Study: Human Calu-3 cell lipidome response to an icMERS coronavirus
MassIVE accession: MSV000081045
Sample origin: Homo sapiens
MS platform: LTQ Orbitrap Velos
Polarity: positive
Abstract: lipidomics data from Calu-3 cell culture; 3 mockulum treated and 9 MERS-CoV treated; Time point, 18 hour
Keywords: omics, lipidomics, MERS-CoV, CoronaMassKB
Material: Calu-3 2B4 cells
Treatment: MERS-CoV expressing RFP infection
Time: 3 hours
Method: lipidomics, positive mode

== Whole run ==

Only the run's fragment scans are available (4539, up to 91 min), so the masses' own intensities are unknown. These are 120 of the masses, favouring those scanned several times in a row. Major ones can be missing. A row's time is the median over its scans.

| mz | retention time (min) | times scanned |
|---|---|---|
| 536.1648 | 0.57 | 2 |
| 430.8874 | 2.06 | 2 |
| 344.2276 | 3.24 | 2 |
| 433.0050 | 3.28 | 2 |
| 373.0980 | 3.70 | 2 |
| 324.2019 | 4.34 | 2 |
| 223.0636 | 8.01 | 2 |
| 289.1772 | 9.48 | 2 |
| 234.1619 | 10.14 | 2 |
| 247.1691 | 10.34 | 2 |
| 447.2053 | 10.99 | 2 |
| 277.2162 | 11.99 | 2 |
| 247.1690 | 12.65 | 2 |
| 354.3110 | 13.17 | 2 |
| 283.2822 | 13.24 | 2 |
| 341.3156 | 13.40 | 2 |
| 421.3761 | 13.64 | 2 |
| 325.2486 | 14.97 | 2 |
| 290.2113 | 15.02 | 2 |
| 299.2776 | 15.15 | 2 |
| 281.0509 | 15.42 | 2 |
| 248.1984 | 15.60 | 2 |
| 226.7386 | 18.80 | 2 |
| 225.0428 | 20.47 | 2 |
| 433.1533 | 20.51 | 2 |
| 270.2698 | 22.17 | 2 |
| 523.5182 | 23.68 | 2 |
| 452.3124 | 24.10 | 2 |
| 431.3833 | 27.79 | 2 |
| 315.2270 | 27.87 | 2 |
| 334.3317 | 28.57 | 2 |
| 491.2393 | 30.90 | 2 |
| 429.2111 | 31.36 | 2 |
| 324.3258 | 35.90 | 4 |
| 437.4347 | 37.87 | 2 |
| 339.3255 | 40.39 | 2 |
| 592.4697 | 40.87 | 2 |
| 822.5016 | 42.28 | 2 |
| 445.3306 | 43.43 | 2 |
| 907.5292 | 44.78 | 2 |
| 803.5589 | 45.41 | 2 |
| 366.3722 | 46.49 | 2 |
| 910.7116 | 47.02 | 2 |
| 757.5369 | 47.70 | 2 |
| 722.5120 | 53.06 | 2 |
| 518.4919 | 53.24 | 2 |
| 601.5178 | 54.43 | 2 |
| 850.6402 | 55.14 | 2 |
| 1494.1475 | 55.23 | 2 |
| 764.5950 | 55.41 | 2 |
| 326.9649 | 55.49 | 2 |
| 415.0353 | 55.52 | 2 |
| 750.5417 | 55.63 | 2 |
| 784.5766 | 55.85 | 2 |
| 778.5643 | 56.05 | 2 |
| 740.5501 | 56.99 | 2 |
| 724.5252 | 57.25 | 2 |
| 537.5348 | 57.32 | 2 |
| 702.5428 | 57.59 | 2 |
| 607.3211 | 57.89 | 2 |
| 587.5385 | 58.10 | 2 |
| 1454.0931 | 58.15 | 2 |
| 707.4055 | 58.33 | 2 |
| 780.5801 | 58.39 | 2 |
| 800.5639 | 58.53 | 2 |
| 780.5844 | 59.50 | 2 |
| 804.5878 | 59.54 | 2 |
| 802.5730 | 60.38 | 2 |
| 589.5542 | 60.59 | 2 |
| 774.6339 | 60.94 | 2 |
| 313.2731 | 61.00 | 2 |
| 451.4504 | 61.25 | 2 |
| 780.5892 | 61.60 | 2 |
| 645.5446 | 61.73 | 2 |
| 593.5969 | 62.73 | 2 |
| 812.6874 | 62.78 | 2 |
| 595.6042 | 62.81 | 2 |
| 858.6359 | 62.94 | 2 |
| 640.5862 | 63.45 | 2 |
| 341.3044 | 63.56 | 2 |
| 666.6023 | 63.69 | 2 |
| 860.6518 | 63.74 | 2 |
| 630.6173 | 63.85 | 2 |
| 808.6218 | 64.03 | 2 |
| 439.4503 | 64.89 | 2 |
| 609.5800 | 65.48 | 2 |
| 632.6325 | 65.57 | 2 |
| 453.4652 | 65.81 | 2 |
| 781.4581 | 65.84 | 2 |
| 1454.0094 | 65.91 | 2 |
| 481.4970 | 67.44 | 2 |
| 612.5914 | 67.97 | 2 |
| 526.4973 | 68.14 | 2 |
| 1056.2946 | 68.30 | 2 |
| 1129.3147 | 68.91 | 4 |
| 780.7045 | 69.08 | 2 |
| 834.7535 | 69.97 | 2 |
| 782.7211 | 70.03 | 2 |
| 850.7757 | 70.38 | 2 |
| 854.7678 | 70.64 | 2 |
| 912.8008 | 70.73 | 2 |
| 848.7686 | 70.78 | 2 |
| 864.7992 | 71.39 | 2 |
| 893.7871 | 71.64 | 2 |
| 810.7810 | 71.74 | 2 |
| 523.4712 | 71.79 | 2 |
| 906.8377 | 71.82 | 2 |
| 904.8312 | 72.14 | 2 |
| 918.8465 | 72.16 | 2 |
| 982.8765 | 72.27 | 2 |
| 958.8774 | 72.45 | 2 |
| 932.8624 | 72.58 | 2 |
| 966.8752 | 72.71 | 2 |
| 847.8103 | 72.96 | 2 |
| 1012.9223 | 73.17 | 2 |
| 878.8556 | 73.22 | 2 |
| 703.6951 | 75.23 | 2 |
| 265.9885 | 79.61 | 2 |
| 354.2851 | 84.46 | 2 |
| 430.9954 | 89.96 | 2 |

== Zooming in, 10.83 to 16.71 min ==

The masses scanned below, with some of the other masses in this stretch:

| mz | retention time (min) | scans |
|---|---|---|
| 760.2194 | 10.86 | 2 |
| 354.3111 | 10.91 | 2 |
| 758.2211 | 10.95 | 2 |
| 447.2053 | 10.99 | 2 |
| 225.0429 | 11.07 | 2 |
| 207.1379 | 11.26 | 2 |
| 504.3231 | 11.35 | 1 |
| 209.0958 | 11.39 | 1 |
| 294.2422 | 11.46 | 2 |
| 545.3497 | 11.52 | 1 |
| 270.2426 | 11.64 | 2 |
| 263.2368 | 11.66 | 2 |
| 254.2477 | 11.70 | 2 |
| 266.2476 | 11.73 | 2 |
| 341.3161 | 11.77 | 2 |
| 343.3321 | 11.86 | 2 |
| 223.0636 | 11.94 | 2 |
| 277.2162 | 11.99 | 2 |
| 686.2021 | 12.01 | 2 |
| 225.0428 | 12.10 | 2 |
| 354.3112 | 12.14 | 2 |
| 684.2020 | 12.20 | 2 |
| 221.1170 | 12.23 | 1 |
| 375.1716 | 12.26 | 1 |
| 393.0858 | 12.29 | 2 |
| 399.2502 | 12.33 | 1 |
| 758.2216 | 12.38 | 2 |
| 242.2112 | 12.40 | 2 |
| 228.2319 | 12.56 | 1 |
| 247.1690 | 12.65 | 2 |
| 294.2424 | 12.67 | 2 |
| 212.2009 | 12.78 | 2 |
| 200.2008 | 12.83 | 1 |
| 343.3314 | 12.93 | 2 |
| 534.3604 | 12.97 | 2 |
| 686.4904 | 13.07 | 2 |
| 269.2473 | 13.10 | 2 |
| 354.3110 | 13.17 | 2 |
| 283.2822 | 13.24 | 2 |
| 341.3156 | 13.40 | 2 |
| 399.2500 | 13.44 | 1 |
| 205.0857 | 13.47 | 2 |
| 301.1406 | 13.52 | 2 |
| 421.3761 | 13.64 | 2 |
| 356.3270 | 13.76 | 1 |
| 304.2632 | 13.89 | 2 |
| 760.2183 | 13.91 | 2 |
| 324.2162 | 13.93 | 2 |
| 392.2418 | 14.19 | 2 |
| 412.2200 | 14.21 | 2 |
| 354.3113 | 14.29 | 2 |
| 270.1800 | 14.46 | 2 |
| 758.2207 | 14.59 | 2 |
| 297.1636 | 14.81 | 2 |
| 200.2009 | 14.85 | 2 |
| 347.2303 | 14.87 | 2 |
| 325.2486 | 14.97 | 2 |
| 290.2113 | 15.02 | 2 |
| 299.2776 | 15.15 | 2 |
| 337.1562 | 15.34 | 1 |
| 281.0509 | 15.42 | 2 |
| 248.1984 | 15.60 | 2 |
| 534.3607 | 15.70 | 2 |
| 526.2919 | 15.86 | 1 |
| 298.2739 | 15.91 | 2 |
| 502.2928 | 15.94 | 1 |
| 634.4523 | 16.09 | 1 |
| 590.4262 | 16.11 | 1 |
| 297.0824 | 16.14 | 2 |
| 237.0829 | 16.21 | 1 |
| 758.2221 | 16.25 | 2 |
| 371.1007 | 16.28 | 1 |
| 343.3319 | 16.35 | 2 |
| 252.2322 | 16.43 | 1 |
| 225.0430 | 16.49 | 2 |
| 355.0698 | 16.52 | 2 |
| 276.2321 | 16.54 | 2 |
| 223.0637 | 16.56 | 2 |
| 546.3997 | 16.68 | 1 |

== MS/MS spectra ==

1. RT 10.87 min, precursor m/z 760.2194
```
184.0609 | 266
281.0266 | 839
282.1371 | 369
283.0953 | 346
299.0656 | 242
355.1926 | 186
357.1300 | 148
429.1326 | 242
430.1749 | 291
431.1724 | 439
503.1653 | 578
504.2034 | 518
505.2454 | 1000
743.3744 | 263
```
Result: Likely siloxane background ion. A better scan would help confirm this. (p = 0.93)

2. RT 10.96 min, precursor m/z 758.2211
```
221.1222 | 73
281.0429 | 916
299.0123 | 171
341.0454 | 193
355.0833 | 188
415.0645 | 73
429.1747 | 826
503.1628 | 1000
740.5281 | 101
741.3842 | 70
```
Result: Likely siloxane background ion. A better scan would help confirm this. (p = 0.93)

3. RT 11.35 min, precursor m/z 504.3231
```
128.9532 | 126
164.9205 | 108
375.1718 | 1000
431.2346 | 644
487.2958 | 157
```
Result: Best ion formula, uncertain: C29H47NO4P+. (p = 0.59).
Peak formulas, by exact mass:
m/z 375.1718 C21H28O4P+
m/z 431.2346 C25H36O4P+ (C4H11N lost)
m/z 487.2958 C29H44O4P+ (NH3 lost)
Ranked candidates for C29H43O4P [M+NH4]+:
47% CC(C)(C)c1cc2c(c(C(C)(C)C)c1)OP(=O)(O)Oc1c(cc(C(C)(C)C)cc1C(C)(C)C)C2
53% something else

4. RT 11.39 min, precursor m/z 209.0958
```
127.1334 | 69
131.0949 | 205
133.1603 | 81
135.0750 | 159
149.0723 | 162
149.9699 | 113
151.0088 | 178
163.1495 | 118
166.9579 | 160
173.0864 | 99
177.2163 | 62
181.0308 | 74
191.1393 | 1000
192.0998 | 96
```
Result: Ion formula C15H13O+; adduct and structure open. A better scan would help confirm this. Some main peaks are unassigned, so the spectrum may be mixed.

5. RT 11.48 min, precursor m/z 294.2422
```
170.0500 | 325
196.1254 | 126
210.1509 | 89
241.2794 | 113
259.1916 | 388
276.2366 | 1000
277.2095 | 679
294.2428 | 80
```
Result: Best ion formula, uncertain: C18H32NO2+. Some main peaks are unassigned, so the spectrum may be mixed.

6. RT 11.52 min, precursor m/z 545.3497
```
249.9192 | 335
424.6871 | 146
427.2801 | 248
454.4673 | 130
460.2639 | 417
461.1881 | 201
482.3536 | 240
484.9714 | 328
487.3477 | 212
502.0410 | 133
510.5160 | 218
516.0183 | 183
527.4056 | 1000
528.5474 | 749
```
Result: Best ion formula, uncertain: C31H50N2O4P+. This ion alone may not settle the call. Some main peaks are unassigned, so the spectrum may be mixed.

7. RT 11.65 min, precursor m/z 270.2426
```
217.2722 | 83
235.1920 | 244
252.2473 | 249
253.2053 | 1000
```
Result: Ion formula C16H32NO2+; adduct and structure open.

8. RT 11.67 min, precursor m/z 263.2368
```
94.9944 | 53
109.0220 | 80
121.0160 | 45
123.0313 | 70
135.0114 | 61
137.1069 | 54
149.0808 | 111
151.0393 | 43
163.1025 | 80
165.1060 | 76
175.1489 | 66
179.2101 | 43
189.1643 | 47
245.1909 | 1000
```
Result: Ion formula C18H31O+; adduct and structure open. A better scan would help confirm this. Some main peaks are unassigned, so the spectrum may be mixed.

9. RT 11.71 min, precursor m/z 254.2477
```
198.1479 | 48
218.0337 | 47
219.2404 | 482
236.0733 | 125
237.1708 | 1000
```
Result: Ion formula C16H32NO+; adduct and structure open. A better scan would help confirm this. Some main peaks are unassigned, so the spectrum may be mixed.

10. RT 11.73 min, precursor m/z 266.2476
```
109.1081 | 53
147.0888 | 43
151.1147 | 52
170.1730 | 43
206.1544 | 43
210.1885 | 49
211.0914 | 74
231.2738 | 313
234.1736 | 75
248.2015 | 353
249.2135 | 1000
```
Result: Best ion formula, uncertain: C17H32NO+. Some main peaks are unassigned, so the spectrum may be mixed.

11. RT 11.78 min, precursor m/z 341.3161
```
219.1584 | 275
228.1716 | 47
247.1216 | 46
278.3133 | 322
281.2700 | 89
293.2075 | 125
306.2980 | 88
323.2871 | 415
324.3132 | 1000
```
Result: Best ion formula, uncertain: C20H41N2O2+.

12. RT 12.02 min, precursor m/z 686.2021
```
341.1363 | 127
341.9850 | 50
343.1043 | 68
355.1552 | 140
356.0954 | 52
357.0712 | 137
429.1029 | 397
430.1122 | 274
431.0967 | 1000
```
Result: Likely siloxane background ion. A better scan would help confirm this. (p = 0.93)

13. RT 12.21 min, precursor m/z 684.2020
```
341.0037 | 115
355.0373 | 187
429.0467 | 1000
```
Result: Likely siloxane background ion. A better scan would help confirm this. (p = 0.93)

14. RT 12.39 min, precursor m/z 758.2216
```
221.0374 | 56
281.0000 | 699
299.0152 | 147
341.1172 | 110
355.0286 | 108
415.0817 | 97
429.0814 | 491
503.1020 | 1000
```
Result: Likely siloxane background ion. A better scan would help confirm this. (p = 0.93)

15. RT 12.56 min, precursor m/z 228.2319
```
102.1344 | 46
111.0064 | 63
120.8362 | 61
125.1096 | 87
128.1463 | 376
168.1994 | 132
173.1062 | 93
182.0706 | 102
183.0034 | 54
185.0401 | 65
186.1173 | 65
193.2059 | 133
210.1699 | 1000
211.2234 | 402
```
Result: Best ion formula, uncertain: C14H30NO+.

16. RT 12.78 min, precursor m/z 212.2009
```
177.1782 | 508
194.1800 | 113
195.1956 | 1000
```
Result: Ion formula C13H26NO+; adduct and structure open. A better scan would help confirm this. Some main peaks are unassigned, so the spectrum may be mixed.

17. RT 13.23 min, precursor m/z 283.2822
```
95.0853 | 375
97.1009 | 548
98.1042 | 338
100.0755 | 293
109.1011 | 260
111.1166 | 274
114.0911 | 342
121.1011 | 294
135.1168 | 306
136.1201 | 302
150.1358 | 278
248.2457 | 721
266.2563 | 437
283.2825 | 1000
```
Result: Ion formula C18H36NO+; adduct and structure open. What was isolated is the M+1 isotope of that ion.

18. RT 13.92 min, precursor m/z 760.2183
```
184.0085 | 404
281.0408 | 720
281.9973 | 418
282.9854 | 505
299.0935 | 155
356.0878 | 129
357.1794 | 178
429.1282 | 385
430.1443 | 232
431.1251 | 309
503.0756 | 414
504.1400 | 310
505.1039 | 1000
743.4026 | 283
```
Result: Likely siloxane background ion. A better scan would help confirm this. (p = 0.93)

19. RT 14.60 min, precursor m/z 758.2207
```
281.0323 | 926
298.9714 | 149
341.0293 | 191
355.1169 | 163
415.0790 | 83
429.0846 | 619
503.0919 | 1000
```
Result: Likely siloxane background ion. A better scan would help confirm this. (p = 0.93)

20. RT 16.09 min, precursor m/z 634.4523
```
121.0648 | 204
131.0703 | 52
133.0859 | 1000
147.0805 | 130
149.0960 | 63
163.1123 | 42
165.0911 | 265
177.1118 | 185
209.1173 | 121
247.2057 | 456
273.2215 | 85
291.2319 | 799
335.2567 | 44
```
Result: Tentatively Nonoxynol-9, CCCCCCCCCc1ccc(OCCOCCOCCOCCOCCOCCOCCOCCOCCO)cc1 (C33H60O10, [M+NH4]+). (p = 0.66). Likely class: Phenol ethers.
Peak formulas, by exact mass:
m/z 121.0648 C8H9O+
m/z 131.0703 C6H11O3+
m/z 133.0859 C6H13O3+
m/z 147.0805 C10H11O+
m/z 149.0960 C10H13O+
m/z 163.1123 C11H15O+
m/z 165.0911 C10H13O2+
m/z 177.1118 C8H17O4+
m/z 209.1173 C12H17O3+
m/z 247.2057 C17H27O+
m/z 273.2215 C19H29O+
m/z 291.2319 C19H31O2+
m/z 335.2567 C21H35O3+
Ranked candidates for C33H60O10 [M+NH4]+:
66% Nonoxynol-9, CCCCCCCCCc1ccc(OCCOCCOCCOCCOCCOCCOCCOCCOCCO)cc1
6% CCC(C)CC(C)(CC)c1ccc(OCCOCCOCCOCCOCCOCCOCCOCCOCCO)cc1
5% CCC(C)CCC(CC)c1ccc(OCCOCCOCCOCCOCCOCCOCCOCCOCCO)cc1
4% CCCCCCC(C)(C)c1ccc(OCCOCCOCCOCCOCCOCCOCCOCCOCCO)cc1
19% something else

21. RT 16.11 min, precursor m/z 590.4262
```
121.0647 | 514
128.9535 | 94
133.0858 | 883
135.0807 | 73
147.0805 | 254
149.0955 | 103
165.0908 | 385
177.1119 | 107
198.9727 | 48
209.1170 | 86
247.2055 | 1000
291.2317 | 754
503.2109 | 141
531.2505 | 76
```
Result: [M+NH4]+ of C31H56O9; a weak lead is CCCCCCCCCc1ccc(OCCOCCOCCOCCOCCOCCOCCOCCO)cc1 or something close to it. (p = 0.52).
Peak formulas, by exact mass:
m/z 121.0647 C8H9O+
m/z 135.0807 C9H11O+
m/z 147.0805 C10H11O+
m/z 149.0955 C10H13O+
m/z 165.0908 C10H13O2+
m/z 209.1170 C12H17O3+
m/z 247.2055 C17H27O+
m/z 291.2317 C19H31O2+
Ranked candidates for C31H56O9 [M+NH4]+:
48% CCCCCCCCCc1ccc(OCCOCCOCCOCCOCCOCCOCCOCCO)cc1
4% CCC(C)CCC(CC)c1ccc(OCCOCCOCCOCCOCCOCCOCCOCCO)cc1
4% CCCCCCC(C)(C)c1ccc(OCCOCCOCCOCCOCCOCCOCCOCCO)cc1
3% CCCCC(CCCC)c1ccc(OCCOCCOCCOCCOCCOCCOCCOCCO)cc1
41% something else

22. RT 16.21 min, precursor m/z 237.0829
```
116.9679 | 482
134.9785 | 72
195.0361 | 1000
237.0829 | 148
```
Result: Likely inorganic or metal-containing ion. (p = 0.93)

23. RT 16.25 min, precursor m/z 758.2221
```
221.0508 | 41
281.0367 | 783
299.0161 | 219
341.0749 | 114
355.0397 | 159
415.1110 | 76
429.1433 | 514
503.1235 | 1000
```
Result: Likely siloxane background ion. A better scan would help confirm this. (p = 0.93)

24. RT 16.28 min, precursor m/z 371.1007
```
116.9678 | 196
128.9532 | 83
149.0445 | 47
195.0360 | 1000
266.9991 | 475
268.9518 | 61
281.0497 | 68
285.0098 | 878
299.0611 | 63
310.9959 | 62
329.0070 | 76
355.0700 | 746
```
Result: Likely siloxane background ion. (p = 0.95)

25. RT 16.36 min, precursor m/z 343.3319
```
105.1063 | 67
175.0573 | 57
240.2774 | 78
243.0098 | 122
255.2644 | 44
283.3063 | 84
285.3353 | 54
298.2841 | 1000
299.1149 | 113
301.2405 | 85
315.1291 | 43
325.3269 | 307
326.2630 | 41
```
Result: Best ion formula, uncertain: C20H43N2O2+. A better scan would help confirm this.

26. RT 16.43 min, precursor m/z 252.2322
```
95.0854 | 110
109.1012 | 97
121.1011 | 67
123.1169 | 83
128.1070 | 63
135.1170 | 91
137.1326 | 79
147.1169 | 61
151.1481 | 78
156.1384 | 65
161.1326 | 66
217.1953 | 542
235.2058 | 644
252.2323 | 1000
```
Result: Likely formula C16H29NO ([M+H]+, ion C16H30NO+). (p = 0.85). Likely class: Fatty Acyls.
Peak formulas, by exact mass:
m/z 95.0854 C7H11+
m/z 109.1012 C8H13+
m/z 121.1011 C9H13+
m/z 123.1169 C9H15+
m/z 128.1070 C7H14NO+
m/z 135.1170 C10H15+
m/z 137.1326 C10H17+
m/z 151.1481 C11H19+
m/z 156.1384 C9H18NO+ (C7H12 lost)
m/z 217.1953 C16H25+ (H2O + NH3 lost)
m/z 235.2058 C16H27O+ (NH3 lost)
m/z 252.2323 C16H30NO+ precursor

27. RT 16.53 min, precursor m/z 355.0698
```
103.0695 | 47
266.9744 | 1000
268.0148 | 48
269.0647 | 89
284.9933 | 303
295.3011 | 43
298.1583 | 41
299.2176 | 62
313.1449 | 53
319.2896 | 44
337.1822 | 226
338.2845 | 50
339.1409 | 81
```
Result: Likely siloxane background ion. A better scan would help confirm this. (p = 0.93)

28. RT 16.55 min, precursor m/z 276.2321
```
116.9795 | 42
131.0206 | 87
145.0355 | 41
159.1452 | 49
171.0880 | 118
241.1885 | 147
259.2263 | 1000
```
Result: Best ion formula, uncertain: C18H30NO+. Some main peaks are unassigned, so the spectrum may be mixed.

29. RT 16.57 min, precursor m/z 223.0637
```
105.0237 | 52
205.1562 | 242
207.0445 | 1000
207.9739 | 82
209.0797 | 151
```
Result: Likely siloxane background ion. A better scan would help confirm this. (p = 0.93)

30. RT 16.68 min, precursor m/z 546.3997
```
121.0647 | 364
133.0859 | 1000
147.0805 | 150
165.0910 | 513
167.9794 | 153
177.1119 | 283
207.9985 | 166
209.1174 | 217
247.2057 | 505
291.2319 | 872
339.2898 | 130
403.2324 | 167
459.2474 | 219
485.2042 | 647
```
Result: [M+NH4]+ of C29H52O8; a weak lead is CCCCCCCCCc1ccc(OCCOCCOCCOCCOCCOCCOCCO)cc1 or something close to it. (p = 0.51).
Peak formulas, by exact mass:
m/z 121.0647 C8H9O+
m/z 147.0805 C10H11O+
m/z 165.0910 C10H13O2+
m/z 209.1174 C12H17O3+
m/z 247.2057 C17H27O+
m/z 291.2319 C19H31O2+
m/z 339.2898 C21H39O3+
m/z 403.2324 C20H35O8+
Ranked candidates for C29H52O8 [M+NH4]+:
21% CCCCCCCCCc1ccc(OCCOCCOCCOCCOCCOCCOCCO)cc1
17% CCCCCCC(C)(C)c1ccc(OCCOCCOCCOCCOCCOCCOCCO)cc1
62% something else

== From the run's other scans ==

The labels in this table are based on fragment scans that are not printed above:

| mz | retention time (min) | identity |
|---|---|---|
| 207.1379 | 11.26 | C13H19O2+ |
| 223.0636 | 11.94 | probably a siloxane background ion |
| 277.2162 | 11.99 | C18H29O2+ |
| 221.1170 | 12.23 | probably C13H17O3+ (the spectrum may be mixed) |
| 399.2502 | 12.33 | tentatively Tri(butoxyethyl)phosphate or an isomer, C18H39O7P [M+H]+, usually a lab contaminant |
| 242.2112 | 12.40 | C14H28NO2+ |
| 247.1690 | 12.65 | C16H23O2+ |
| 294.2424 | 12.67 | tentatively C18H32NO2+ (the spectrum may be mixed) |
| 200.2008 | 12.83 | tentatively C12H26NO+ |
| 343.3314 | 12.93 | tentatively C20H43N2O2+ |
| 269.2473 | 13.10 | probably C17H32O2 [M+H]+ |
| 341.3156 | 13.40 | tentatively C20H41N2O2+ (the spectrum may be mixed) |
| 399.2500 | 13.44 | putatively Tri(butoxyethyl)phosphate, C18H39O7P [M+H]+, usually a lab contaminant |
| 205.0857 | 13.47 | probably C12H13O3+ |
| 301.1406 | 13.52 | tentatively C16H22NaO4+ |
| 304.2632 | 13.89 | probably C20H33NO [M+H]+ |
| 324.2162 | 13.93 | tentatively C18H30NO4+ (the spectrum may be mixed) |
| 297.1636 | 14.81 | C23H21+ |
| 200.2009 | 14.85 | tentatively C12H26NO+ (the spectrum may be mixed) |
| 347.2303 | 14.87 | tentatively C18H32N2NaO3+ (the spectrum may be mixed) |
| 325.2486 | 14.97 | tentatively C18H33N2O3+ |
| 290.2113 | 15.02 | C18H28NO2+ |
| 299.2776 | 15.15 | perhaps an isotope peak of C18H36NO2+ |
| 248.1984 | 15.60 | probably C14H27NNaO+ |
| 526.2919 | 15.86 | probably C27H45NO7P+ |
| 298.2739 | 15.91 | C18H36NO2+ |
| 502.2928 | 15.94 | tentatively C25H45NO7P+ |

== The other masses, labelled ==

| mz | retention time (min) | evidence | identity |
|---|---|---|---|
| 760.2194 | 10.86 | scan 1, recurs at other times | probably a siloxane background ion (perhaps background, or a peak's tail) |
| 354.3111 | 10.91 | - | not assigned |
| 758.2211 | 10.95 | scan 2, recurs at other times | probably a siloxane background ion (perhaps background, or a peak's tail) |
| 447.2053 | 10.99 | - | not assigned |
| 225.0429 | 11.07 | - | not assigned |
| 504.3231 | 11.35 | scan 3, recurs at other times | tentatively C29H47NO4P+ (perhaps background, or a peak's tail) |
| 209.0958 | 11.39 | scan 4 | probably C15H13O+ (the spectrum may be mixed) |
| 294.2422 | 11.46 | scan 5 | tentatively C18H32NO2+ (the spectrum may be mixed) |
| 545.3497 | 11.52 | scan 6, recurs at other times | tentatively C31H50N2O4P+ (the spectrum may be mixed) (perhaps background, or a peak's tail) |
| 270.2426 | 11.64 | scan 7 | probably C16H32NO2+ |
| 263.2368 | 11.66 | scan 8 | probably C18H31O+ (the spectrum may be mixed) |
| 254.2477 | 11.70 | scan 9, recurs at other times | probably C16H32NO+ (the spectrum may be mixed) (perhaps background, or a peak's tail) |
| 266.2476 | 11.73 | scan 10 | tentatively C17H32NO+ (the spectrum may be mixed) |
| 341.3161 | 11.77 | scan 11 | tentatively C20H41N2O2+ |
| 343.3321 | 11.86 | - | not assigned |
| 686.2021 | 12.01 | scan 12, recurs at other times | probably a siloxane background ion (perhaps background, or a peak's tail) |
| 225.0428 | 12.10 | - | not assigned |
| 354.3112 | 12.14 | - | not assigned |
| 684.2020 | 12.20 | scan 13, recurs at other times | probably a siloxane background ion (perhaps background, or a peak's tail) |
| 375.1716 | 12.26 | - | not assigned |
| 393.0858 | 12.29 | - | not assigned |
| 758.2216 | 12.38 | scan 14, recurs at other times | probably a siloxane background ion (perhaps background, or a peak's tail) |
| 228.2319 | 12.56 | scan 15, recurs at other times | tentatively C14H30NO+ (perhaps background, or a peak's tail) |
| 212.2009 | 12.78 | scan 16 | probably C13H26NO+ (the spectrum may be mixed) |
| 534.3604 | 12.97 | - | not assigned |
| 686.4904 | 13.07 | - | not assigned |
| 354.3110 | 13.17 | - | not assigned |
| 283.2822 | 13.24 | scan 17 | perhaps an isotope peak of C18H36NO+ |
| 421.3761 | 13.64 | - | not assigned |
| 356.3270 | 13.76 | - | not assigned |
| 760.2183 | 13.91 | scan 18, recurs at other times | probably a siloxane background ion (perhaps background, or a peak's tail) |
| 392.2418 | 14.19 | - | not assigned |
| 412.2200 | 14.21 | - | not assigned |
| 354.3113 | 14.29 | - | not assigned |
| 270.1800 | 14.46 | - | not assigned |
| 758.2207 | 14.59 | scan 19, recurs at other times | probably a siloxane background ion (perhaps background, or a peak's tail) |
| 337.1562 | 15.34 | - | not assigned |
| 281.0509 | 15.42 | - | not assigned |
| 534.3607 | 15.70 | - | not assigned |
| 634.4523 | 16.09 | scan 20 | tentatively Nonoxynol-9, C33H60O10 [M+NH4]+, usually a lab contaminant |
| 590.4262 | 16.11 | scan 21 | tentatively CCCCCCCCCc1ccc(OCCOCCOCCOCCOCCOCCOCCOCCO)cc1 or an isomer, C31H56O9 [M+NH4]+, usually a lab contaminant |
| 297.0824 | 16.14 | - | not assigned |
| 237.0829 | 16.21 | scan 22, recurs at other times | probably an inorganic or metal-containing ion (perhaps background, or a peak's tail) |
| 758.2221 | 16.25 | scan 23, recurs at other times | probably a siloxane background ion (perhaps background, or a peak's tail) |
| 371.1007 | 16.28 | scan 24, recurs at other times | probably a siloxane background ion (perhaps background, or a peak's tail) |
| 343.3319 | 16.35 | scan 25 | tentatively C20H43N2O2+ |
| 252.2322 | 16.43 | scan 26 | probably C16H29NO [M+H]+ |
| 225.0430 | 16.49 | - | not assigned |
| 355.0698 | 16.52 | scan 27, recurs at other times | probably a siloxane background ion (perhaps background, or a peak's tail) |
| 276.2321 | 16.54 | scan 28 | tentatively C18H30NO+ (the spectrum may be mixed) |
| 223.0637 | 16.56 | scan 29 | probably a siloxane background ion |
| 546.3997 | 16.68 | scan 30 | tentatively CCCCCCCCCc1ccc(OCCOCCOCCOCCOCCOCCOCCO)cc1 or an isomer, C29H52O8 [M+NH4]+, usually a lab contaminant |